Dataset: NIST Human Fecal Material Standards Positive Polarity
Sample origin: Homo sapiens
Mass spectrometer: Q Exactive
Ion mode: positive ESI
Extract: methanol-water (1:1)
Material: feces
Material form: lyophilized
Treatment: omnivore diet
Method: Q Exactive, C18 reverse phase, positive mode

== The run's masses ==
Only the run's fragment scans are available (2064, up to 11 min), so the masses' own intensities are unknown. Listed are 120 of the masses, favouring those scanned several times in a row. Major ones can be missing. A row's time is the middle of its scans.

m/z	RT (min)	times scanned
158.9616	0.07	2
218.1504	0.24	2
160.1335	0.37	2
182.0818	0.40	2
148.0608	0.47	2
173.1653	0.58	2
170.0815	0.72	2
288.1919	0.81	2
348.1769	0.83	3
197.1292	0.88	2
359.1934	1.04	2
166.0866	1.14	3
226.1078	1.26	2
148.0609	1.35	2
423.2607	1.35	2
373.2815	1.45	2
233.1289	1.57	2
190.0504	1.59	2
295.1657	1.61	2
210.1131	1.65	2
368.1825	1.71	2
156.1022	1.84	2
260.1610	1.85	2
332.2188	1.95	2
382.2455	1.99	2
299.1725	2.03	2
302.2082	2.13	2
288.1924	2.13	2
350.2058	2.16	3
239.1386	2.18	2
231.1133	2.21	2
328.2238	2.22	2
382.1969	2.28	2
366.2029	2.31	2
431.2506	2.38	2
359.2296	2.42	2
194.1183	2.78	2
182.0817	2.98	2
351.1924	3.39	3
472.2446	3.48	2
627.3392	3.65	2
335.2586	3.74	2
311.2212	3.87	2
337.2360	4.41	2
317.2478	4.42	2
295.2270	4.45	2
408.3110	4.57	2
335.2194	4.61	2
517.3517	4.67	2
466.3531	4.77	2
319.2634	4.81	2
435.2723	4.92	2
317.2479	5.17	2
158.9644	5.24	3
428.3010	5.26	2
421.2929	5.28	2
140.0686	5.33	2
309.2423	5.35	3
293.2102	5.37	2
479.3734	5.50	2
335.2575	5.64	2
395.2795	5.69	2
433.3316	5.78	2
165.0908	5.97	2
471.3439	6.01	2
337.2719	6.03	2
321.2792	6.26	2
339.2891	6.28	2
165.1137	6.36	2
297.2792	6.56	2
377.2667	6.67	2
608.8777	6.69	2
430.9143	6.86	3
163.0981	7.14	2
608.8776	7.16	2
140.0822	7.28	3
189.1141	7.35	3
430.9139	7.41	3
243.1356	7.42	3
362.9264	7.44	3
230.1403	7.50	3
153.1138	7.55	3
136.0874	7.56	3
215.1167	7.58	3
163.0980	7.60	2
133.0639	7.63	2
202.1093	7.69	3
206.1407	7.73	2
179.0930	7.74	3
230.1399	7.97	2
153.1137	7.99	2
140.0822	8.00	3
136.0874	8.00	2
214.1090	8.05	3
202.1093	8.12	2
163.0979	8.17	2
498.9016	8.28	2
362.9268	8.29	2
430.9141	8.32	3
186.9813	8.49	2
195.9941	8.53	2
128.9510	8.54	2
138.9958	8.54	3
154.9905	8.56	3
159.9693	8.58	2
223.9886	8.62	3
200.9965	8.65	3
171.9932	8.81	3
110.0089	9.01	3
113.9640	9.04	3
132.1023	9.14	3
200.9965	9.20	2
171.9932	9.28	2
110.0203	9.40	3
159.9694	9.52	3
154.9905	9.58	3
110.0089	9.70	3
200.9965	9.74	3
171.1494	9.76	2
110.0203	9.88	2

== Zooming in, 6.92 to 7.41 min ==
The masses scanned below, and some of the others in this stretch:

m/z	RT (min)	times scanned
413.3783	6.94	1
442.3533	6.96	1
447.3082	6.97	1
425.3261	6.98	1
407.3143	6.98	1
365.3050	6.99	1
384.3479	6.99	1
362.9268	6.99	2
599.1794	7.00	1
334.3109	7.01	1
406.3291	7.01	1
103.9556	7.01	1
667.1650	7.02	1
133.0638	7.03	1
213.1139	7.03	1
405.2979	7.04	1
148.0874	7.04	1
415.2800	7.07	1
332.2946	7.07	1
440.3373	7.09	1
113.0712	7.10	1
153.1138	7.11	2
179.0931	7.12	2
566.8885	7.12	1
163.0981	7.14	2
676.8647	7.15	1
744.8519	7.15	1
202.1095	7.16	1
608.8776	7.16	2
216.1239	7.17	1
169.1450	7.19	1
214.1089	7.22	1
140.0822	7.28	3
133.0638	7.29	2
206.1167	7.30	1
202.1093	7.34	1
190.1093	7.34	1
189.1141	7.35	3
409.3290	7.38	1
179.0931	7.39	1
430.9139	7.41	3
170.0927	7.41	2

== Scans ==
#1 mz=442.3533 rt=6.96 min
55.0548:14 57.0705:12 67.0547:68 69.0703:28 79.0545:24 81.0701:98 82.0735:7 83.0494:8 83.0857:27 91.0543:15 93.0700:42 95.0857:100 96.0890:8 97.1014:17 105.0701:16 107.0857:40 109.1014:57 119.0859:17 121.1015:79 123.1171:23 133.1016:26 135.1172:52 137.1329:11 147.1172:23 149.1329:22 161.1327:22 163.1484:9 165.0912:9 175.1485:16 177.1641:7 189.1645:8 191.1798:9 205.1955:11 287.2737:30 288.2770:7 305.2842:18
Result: Composition C25H48NO5+; not identified further. (p = 0.98).
Annotated peaks:
- 55.0548 C4H7+
- 57.0705 C4H9+
- 67.0547 C5H7+
- 69.0703 C5H9+
- 79.0545 C6H7+
- 81.0701 C6H9+
- 83.0494 C5H7O+
- 83.0857 C6H11+
- 91.0543 C7H7+
- 93.0700 C7H9+
- 95.0857 C7H11+
- 97.1014 C7H13+
- 105.0701 C8H9+
- 107.0857 C8H11+
- 109.1014 C8H13+
- 119.0859 C9H11+
- 121.1015 C9H13+
- 123.1171 C9H15+
- 133.1016 C10H13+
- 135.1172 C10H15+
- 137.1329 C10H17+
- 147.1172 C11H15+
- 149.1329 C11H17+
- 161.1327 C12H17+
- 163.1484 C12H19+
- 165.0912 C10H13O2+
- 175.1485 C13H19+
- 177.1641 C13H21+
- 189.1645 C14H21+
- 191.1798 C14H23+
- 205.1955 C15H25+
- 305.2842 C21H37O+ (C4H11NO4 lost)

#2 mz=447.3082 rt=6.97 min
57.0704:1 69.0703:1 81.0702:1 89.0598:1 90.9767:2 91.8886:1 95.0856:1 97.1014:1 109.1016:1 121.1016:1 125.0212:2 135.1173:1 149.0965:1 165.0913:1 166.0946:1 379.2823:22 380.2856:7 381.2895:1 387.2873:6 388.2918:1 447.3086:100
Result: Likely formula C25H44O5 ([M+Na]+, ion C25H44NaO5+). This ion alone may not settle the call. (p = 0.91).
Annotated peaks:
- 95.0856 C7H11+
- 125.0212 C4H6NaO3+
- 165.0913 C10H13O2+
- 379.2823 C21H40NaO4+ (C4H4O lost)
- 387.2873 C23H40NaO3+ (C2H4O2 lost)
- 447.3086 C25H44NaO5+ precursor

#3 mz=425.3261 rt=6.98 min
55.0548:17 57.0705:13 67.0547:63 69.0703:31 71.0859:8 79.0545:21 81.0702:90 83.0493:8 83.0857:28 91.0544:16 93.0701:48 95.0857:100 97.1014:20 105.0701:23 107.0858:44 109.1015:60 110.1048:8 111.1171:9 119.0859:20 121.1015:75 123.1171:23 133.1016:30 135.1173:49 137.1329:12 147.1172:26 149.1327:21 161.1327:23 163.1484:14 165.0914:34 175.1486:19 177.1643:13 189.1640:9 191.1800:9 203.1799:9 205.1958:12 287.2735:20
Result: Elutes with scan 2, and together they fit one molecule, C25H44O5, as [M+Na]+ there and [M+H]+ here. That would make the ion C25H45O5+.
Annotated peaks:
- 55.0548 C4H7+
- 57.0705 C4H9+
- 67.0547 C5H7+
- 69.0703 C5H9+
- 71.0859 C5H11+
- 79.0545 C6H7+
- 81.0702 C6H9+
- 83.0493 C5H7O+
- 83.0857 C6H11+
- 91.0544 C7H7+
- 93.0701 C7H9+
- 95.0857 C7H11+
- 97.1014 C7H13+
- 105.0701 C8H9+
- 107.0858 C8H11+
- 109.1015 C8H13+
- 111.1171 C8H15+
- 119.0859 C9H11+
- 121.1015 C9H13+
- 123.1171 C9H15+
- 133.1016 C10H13+
- 135.1173 C10H15+
- 137.1329 C10H17+
- 147.1172 C11H15+
- 149.1327 C11H17+
- 161.1327 C12H17+
- 163.1484 C12H19+
- 165.0914 C10H13O2+
- 175.1486 C13H19+
- 177.1643 C13H21+
- 189.1640 C14H21+
- 191.1800 C14H23+
- 203.1799 C15H23+
- 205.1958 C15H25+
- 287.2735 C21H35+ (C4H10O5 lost)

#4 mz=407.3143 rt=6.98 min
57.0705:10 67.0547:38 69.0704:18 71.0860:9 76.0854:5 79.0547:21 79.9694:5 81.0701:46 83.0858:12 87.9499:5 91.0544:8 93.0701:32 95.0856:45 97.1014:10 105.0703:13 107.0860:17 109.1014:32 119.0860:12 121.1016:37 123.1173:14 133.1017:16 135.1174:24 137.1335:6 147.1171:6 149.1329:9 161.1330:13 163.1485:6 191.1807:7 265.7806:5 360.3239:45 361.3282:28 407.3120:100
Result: By mass alone: 163.1485 C12H19+, 161.1330 C12H17+, 149.1329 C11H17+, 147.1171 C11H15+, 135.1174 C10H15+, 133.1017 C10H13+, 123.1173 C9H15+, 121.1016 C9H13+, 119.0860 C9H11+, 109.1014 C8H13+, 107.0860 C8H11+, 105.0703 C8H9+, 97.1014 C7H13+, 95.0856 C7H11+, 93.0701 C7H9+, 91.0544 C7H7+, 83.0858 C6H11+, 81.0701 C6H9+, 79.0547 C6H7+, 71.0860 C5H11+, 69.0704 C5H9+, 67.0547 C5H7+, 57.0705 C4H9+. Commonly read as 91.0544 (benzyl or tropylium), though other structures fit.

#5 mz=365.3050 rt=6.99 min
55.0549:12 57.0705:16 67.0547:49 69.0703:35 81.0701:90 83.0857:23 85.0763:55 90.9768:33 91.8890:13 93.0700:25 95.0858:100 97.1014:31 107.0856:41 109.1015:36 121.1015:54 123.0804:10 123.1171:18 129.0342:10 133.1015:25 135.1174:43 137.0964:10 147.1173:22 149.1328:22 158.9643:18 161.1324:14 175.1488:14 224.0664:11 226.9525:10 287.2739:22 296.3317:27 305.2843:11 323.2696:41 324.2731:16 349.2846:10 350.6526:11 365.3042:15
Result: Composition C23H41O3+; not identified further. (p = 0.91).
Annotated peaks:
- 55.0549 C4H7+
- 57.0705 C4H9+
- 67.0547 C5H7+
- 69.0703 C5H9+
- 81.0701 C6H9+
- 83.0857 C6H11+
- 93.0700 C7H9+
- 95.0858 C7H11+
- 97.1014 C7H13+
- 107.0856 C8H11+
- 109.1015 C8H13+
- 121.1015 C9H13+
- 123.0804 C8H11O+
- 123.1171 C9H15+
- 133.1015 C10H13+
- 135.1174 C10H15+
- 137.0964 C9H13O+
- 147.1173 C11H15+
- 149.1328 C11H17+
- 161.1324 C12H17+
- 175.1488 C13H19+ (C10H22O3 lost)
- 287.2739 C21H35+ (C2H6O3 lost)
- 305.2843 C21H37O+ (C2H4O2 lost)
- 365.3042 C23H41O3+ precursor

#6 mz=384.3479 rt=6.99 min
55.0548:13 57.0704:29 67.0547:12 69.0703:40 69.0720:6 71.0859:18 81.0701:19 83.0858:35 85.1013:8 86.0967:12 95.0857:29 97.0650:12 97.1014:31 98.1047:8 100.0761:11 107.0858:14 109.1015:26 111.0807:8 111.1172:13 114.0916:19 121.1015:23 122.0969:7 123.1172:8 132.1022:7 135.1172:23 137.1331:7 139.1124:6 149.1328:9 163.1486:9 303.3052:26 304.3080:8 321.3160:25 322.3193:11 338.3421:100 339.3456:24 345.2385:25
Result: Likely formula C23H45NO3 ([M+H]+, ion C23H46NO3+). (p = 0.97).
Annotated peaks:
- 55.0548 C4H7+
- 57.0704 C4H9+
- 67.0547 C5H7+
- 69.0703 C5H9+
- 71.0859 C5H11+
- 81.0701 C6H9+
- 83.0858 C6H11+
- 85.1013 C6H13+
- 86.0967 C5H12N+
- 95.0857 C7H11+
- 97.0650 C6H9O+
- 97.1014 C7H13+
- 100.0761 C5H10NO+
- 107.0858 C8H11+
- 109.1015 C8H13+
- 111.0807 C7H11O+
- 111.1172 C8H15+
- 114.0916 C6H12NO+
- 121.1015 C9H13+
- 122.0969 C8H12N+
- 123.1172 C9H15+
- 132.1022 C6H14NO2+
- 135.1172 C10H15+
- 137.1331 C10H17+
- 139.1124 C9H15O+
- 149.1328 C11H17+
- 163.1486 C12H19+
- 303.3052 C22H39+
- 321.3160 C22H41O+ (CH5NO2 lost)
- 338.3421 C22H44NO+ (CH2O2 lost)

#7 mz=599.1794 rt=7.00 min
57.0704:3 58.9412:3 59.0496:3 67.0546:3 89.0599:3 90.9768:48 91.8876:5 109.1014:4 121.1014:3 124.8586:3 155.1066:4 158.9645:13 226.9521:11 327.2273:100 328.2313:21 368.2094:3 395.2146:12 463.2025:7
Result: C32H33FKN2O4S+ fits the precursor's mass; [M+K]+ of C32H33FN2O4S. Structure not assigned.
Annotated peaks:
- 226.9521 C5H4KN2O4S+

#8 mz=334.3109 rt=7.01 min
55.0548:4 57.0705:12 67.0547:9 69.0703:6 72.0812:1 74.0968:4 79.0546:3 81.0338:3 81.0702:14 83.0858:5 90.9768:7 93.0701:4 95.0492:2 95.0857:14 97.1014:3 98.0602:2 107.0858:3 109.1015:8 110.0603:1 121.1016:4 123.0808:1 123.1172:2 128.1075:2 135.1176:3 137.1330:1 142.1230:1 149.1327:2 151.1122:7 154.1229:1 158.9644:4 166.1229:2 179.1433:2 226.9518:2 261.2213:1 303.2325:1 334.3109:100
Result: Composition C22H40NO+; not identified further. (p = 1.00).
Annotated peaks:
- 55.0548 C4H7+
- 57.0705 C4H9+
- 67.0547 C5H7+
- 69.0703 C5H9+
- 72.0812 C4H10N+
- 74.0968 C4H12N+
- 79.0546 C6H7+
- 81.0338 C5H5O+
- 81.0702 C6H9+
- 83.0858 C6H11+
- 93.0701 C7H9+
- 95.0492 C6H7O+
- 95.0857 C7H11+
- 97.1014 C7H13+
- 98.0602 C5H8NO+
- 107.0858 C8H11+
- 109.1015 C8H13+
- 110.0603 C6H8NO+
- 121.1016 C9H13+
- 123.0808 C8H11O+
- 123.1172 C9H15+
- 128.1075 C7H14NO+
- 135.1176 C10H15+ (C12H25NO lost)
- 137.1330 C10H17+ (C12H23NO lost)
- 142.1230 C8H16NO+ (C14H24 lost)
- 149.1327 C11H17+ (C11H23NO lost)
- 151.1122 C10H15O+ (C12H25N lost)
- 154.1229 C9H16NO+ (C13H24 lost)
- 166.1229 C10H16NO+ (C12H24 lost)
- 179.1433 C12H19O+ (C10H21N lost)
- 261.2213 C18H29O+ (C4H11N lost)
- 334.3109 C22H40NO+ precursor

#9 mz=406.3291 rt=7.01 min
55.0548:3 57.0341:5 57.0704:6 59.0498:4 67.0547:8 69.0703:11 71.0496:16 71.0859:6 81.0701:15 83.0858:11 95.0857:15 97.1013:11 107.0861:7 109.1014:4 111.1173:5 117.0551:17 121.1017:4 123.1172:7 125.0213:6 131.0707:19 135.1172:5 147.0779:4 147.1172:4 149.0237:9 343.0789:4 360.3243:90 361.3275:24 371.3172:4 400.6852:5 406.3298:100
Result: Comes out with scan 6, and the two masses fit one molecule, C23H45NO3, as [M+H]+ there and [M+Na]+ here. That would make the ion C23H45NNaO3+.
Candidates for C23H45NO3 [M+Na]+, with the chance of each:
- 0.16 Serinolamide A, CCCCCCCCCCCCCC=CCCC(=O)N(C)C(CO)COC
- 0.04 11-(dodecanoylamino)undecanoic acid, CCCCCCCCCCCC(=O)NCCCCCCCCCCC(=O)O
- 0.80 not listed
Annotated peaks:
- 57.0341 C3H5O+
- 57.0704 C4H9+
- 59.0498 C3H7O+
- 67.0547 C5H7+
- 69.0703 C5H9+
- 71.0496 C4H7O+
- 71.0859 C5H11+
- 81.0701 C6H9+
- 83.0858 C6H11+
- 95.0857 C7H11+
- 97.1013 C7H13+
- 107.0861 C8H11+
- 109.1014 C8H13+
- 111.1173 C8H15+
- 117.0551 C5H9O3+
- 121.1017 C9H13+
- 123.1172 C9H15+
- 125.0213 C4H6NaO3+
- 131.0707 C6H11O3+
- 135.1172 C10H15+
- 147.0779 C8H12NaO+
- 147.1172 C11H15+
- 360.3243 C22H43NNaO+ (CH2O2 lost)
- 406.3298 C23H45NNaO3+ precursor

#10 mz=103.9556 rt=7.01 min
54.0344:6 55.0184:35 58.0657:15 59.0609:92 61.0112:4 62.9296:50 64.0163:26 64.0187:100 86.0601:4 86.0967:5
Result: Unassigned.

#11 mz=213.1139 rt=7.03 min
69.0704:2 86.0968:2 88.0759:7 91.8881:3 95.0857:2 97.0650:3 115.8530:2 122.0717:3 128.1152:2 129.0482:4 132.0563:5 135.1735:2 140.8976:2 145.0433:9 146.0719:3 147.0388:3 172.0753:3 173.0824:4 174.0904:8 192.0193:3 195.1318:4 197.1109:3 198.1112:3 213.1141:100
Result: Ion formula probably C12H13N4+. This ion alone may not settle the call.

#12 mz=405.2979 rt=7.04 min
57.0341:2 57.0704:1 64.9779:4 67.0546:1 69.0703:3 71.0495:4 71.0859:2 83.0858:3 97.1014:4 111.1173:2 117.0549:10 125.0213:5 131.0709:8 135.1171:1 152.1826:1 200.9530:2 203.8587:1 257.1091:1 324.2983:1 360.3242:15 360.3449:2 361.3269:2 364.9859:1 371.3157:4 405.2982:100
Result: By mass alone: 135.1171 C10H15+, 131.0709 C6H11O3+, 117.0549 C5H9O3+, 111.1173 C8H15+, 97.1014 C7H13+, 83.0858 C6H11+, 71.0859 C5H11+, 71.0495 C4H7O+, 69.0703 C5H9+, 67.0546 C5H7+, 57.0704 C4H9+, 57.0341 C3H5O+.

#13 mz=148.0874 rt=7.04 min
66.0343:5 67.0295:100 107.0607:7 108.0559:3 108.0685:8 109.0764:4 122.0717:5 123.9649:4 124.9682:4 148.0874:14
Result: Composition C8H10N3+; not identified further. (p = 1.00).
Annotated peaks:
- 66.0343 C4H4N+ (C4H6N2 lost)
- 67.0295 C3H3N2+ (C5H7N lost)
- 107.0607 C6H7N2+ (C2H3N lost)
- 122.0717 C6H8N3+ (C2H2 lost)
- 148.0874 C8H10N3+ precursor

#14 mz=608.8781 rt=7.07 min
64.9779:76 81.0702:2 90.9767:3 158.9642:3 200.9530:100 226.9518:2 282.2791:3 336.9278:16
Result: Reads as inorganic or metal-containing ion. (p = 0.80)

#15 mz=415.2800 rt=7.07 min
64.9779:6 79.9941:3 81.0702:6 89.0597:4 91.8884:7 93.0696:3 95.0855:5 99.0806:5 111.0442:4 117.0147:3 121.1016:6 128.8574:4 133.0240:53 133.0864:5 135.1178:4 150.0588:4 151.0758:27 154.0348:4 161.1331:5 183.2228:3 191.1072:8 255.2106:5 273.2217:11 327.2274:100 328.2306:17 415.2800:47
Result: Ranked ion formulas (unconfirmed): C23H44O2PS+, score 0.47. By mass alone: 151.0758 C9H11O2+, 133.0864 C6H13O3+, 121.1016 C9H13+, 95.0855 C7H11+, 81.0702 C6H9+.

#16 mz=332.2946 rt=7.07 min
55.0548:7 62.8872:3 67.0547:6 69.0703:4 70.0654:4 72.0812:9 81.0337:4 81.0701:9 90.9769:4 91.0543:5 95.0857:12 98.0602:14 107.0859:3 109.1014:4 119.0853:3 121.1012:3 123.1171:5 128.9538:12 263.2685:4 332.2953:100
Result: A weak lead: FA 18:3 amide of pyrrolidine, C22H37NO, [M+H]+. (p = 0.55).
Annotated peaks:
- 55.0548 C4H7+
- 67.0547 C5H7+
- 69.0703 C5H9+
- 70.0654 C4H8N+
- 72.0812 C4H10N+
- 81.0337 C5H5O+
- 81.0701 C6H9+
- 91.0543 C7H7+
- 95.0857 C7H11+
- 98.0602 C5H8NO+
- 107.0859 C8H11+
- 109.1014 C8H13+
- 119.0853 C9H11+
- 121.1012 C9H13+
- 123.1171 C9H15+
- 332.2953 C22H38NO+ precursor

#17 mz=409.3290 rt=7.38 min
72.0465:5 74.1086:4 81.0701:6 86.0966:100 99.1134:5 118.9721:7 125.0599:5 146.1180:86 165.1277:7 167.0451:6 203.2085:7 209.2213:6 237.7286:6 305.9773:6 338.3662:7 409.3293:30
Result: By mass alone: 167.0451 C7H7N2O3+, 165.1277 C11H17O+, 146.1180 C7H16NO2+, 125.0599 C7H9O2+, 86.0966 C5H12N+, 81.0701 C6H9+. Commonly read as 86.0966 (leucine or isoleucine immonium), though other structures fit.

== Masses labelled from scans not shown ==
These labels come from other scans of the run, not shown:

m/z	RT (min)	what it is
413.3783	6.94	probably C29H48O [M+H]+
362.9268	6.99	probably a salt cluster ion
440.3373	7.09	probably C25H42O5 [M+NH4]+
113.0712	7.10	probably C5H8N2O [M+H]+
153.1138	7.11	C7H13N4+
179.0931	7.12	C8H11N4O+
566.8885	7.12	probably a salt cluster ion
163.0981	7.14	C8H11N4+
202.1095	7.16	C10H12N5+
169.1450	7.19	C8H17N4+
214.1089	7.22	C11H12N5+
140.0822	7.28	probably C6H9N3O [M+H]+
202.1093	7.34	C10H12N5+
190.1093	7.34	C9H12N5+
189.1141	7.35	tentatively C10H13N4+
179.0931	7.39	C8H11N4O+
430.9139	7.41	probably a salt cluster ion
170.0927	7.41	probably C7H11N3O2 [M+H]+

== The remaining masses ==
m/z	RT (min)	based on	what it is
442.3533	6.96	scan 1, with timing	probably [M+NH4]+ of the molecule that gives 447.3082 (C25H44O5)
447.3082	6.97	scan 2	probably C25H44O5 [M+Na]+
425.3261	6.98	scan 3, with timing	probably [M+H]+ of the molecule that gives 447.3082 (C25H44O5)
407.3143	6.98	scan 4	no label
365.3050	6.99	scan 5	C23H41O3+
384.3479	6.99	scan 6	probably C23H45NO3 [M+H]+
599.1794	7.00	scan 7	probably C32H33FN2O4S [M+K]+
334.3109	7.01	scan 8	C22H40NO+
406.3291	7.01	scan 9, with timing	probably [M+Na]+ of the molecule that gives 384.3479 (C23H45NO3)
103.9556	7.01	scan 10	no label
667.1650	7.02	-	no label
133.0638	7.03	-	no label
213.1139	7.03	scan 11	tentatively C12H13N4+
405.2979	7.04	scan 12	no label
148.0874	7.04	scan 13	C8H10N3+
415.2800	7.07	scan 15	no label
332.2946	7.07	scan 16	tentatively FA 18:3 amide of pyrrolidine, C22H37NO [M+H]+
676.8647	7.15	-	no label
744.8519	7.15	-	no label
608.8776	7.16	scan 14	probably an inorganic or metal-containing ion
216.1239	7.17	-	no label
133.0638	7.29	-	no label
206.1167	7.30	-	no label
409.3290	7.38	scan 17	no label

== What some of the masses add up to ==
- At 6.97 min, 3 masses probably come from one molecule, C25H44O5: 447.3082 [M+Na]+, 425.3261 [M+H]+ and 442.3533 [M+NH4]+.
- At 6.99 min, 2 masses probably come from one molecule, C23H45NO3: 384.3479 [M+H]+ and 406.3291 [M+Na]+.